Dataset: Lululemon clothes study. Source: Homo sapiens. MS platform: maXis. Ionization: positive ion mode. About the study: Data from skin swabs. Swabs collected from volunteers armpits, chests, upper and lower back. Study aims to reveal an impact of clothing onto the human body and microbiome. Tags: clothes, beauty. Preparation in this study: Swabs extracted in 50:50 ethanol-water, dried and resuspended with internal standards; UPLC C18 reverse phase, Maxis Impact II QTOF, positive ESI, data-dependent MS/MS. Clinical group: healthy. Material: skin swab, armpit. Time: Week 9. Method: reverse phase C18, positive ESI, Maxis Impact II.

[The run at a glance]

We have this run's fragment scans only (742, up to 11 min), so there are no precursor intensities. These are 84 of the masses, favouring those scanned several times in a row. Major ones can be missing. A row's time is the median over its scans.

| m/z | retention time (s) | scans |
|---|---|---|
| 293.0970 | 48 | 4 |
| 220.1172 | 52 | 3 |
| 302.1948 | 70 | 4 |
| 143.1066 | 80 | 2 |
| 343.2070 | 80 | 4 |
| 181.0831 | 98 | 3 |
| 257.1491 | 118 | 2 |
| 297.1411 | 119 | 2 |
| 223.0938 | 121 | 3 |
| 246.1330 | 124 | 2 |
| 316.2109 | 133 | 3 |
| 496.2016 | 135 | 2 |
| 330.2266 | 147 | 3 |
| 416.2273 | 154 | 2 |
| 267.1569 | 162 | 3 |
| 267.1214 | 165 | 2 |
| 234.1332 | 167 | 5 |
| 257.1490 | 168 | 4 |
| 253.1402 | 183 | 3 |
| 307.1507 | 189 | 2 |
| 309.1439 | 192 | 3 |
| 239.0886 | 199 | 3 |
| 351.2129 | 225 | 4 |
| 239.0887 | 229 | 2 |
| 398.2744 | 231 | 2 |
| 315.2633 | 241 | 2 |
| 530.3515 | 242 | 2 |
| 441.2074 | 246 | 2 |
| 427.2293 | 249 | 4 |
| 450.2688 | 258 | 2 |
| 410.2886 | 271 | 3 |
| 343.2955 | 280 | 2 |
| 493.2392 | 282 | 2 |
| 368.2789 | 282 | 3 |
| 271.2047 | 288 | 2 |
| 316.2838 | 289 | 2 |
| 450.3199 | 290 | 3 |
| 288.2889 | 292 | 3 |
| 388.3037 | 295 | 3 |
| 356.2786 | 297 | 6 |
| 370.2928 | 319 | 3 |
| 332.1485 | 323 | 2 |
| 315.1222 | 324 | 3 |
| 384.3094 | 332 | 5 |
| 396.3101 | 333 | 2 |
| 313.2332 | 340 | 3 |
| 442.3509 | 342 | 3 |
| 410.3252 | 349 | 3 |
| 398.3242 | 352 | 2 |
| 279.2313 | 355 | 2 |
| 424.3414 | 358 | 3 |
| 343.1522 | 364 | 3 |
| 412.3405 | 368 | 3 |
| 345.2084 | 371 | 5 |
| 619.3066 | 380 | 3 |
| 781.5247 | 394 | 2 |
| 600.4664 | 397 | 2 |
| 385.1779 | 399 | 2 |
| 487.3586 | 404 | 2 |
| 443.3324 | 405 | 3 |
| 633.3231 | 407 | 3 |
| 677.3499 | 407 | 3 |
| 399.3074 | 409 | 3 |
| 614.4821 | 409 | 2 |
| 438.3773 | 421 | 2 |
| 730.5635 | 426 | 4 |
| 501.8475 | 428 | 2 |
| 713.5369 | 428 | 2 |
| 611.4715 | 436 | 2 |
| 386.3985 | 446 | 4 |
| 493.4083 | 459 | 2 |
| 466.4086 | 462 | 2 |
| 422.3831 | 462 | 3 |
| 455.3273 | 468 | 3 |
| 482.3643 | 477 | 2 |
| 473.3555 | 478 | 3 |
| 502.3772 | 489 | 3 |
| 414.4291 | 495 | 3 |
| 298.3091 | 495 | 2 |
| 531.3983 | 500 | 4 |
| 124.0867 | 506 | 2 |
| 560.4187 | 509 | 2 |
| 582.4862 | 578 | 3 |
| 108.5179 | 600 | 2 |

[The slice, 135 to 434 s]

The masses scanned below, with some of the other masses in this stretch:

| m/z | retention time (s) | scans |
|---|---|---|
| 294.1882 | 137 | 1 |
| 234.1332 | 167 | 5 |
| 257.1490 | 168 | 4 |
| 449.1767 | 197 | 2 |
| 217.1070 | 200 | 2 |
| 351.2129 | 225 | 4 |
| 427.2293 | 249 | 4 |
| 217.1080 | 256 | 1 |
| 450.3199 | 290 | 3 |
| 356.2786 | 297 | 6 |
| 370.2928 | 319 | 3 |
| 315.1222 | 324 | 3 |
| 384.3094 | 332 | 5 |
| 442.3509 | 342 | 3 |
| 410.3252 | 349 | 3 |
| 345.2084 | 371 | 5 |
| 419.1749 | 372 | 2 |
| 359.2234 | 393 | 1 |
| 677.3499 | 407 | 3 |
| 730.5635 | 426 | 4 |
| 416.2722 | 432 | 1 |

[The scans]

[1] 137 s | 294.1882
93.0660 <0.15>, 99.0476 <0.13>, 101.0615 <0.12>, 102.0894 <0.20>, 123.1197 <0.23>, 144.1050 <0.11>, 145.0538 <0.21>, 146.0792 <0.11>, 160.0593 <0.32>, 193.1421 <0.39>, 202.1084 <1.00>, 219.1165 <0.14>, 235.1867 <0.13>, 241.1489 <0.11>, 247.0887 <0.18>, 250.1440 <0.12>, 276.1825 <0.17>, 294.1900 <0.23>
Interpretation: By mass alone: 101.0615 C5H9O2+.

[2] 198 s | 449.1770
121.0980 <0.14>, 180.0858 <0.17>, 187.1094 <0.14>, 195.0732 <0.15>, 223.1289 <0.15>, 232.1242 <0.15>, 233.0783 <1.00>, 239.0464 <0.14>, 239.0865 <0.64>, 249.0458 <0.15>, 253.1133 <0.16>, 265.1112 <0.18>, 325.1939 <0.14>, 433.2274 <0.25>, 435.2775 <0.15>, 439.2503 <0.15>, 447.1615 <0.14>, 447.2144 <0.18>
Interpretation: Candidate ion formulas, none certain: C18H29N2O11+ 0.10.

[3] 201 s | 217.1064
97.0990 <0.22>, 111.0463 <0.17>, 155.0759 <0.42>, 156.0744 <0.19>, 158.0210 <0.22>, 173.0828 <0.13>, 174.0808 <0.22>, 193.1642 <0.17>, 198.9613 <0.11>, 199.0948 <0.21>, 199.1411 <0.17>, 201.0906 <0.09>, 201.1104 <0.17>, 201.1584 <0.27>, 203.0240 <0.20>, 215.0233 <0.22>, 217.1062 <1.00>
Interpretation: Ion formula probably C10H17O5+. This ion alone may not settle the call. Some main peaks are unassigned, so the spectrum may be mixed.

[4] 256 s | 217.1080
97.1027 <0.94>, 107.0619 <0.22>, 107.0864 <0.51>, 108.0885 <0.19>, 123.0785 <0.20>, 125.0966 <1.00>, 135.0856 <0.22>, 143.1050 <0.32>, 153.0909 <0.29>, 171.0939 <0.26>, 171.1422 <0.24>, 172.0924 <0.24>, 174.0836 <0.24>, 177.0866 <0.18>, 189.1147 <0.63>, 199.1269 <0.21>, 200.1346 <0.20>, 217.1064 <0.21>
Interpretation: Ion formula probably C10H17O5+.

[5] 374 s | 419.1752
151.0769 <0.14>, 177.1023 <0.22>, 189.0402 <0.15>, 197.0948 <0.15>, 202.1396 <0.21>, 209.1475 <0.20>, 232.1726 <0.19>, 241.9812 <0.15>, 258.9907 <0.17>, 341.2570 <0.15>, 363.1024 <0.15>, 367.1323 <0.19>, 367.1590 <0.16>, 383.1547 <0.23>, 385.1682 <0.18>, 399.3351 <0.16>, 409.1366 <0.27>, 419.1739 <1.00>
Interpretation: Mass differences fit 2 H2O to 383.1547.

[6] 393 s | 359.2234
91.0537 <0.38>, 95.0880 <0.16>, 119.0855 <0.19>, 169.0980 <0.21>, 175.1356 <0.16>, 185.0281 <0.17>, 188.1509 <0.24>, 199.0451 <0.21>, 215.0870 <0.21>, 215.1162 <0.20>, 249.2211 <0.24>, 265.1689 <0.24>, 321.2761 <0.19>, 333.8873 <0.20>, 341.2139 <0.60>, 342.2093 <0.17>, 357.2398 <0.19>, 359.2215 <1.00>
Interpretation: Ion formula probably C22H31O4+. Some main peaks are unassigned, so the spectrum may be mixed.

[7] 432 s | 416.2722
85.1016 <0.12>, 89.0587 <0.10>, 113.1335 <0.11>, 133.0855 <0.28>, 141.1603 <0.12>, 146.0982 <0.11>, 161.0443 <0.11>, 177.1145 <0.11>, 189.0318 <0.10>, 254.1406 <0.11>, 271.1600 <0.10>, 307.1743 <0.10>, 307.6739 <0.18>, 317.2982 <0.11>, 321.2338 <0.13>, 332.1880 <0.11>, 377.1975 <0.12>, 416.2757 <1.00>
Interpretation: By mass alone: 113.1335 C8H17+, 89.0587 C4H9O2+, 85.1016 C6H13+. Often a marker: 89.0587 (polyethylene glycol unit); isomers are possible.

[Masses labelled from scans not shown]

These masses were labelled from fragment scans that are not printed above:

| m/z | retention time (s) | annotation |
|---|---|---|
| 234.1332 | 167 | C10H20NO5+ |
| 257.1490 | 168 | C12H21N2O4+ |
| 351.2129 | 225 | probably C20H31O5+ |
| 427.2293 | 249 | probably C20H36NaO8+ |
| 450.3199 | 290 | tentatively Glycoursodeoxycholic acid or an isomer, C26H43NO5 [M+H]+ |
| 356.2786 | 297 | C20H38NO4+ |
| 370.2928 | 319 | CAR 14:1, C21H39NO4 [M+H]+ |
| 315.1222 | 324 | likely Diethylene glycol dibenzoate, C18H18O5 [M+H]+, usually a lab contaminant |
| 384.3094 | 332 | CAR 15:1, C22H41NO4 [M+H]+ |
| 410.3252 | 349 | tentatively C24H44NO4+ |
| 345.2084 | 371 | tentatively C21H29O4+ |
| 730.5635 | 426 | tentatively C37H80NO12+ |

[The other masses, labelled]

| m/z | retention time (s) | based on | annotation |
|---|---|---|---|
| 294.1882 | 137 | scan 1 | not assigned |
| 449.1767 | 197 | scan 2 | not assigned |
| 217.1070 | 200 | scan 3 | tentatively C10H17O5+ (the spectrum may be mixed) |
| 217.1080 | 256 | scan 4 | tentatively C10H17O5+ |
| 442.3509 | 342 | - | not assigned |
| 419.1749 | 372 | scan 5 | not assigned |
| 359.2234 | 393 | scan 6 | tentatively C22H31O4+ (the spectrum may be mixed) |
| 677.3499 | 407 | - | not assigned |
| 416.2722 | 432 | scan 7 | not assigned |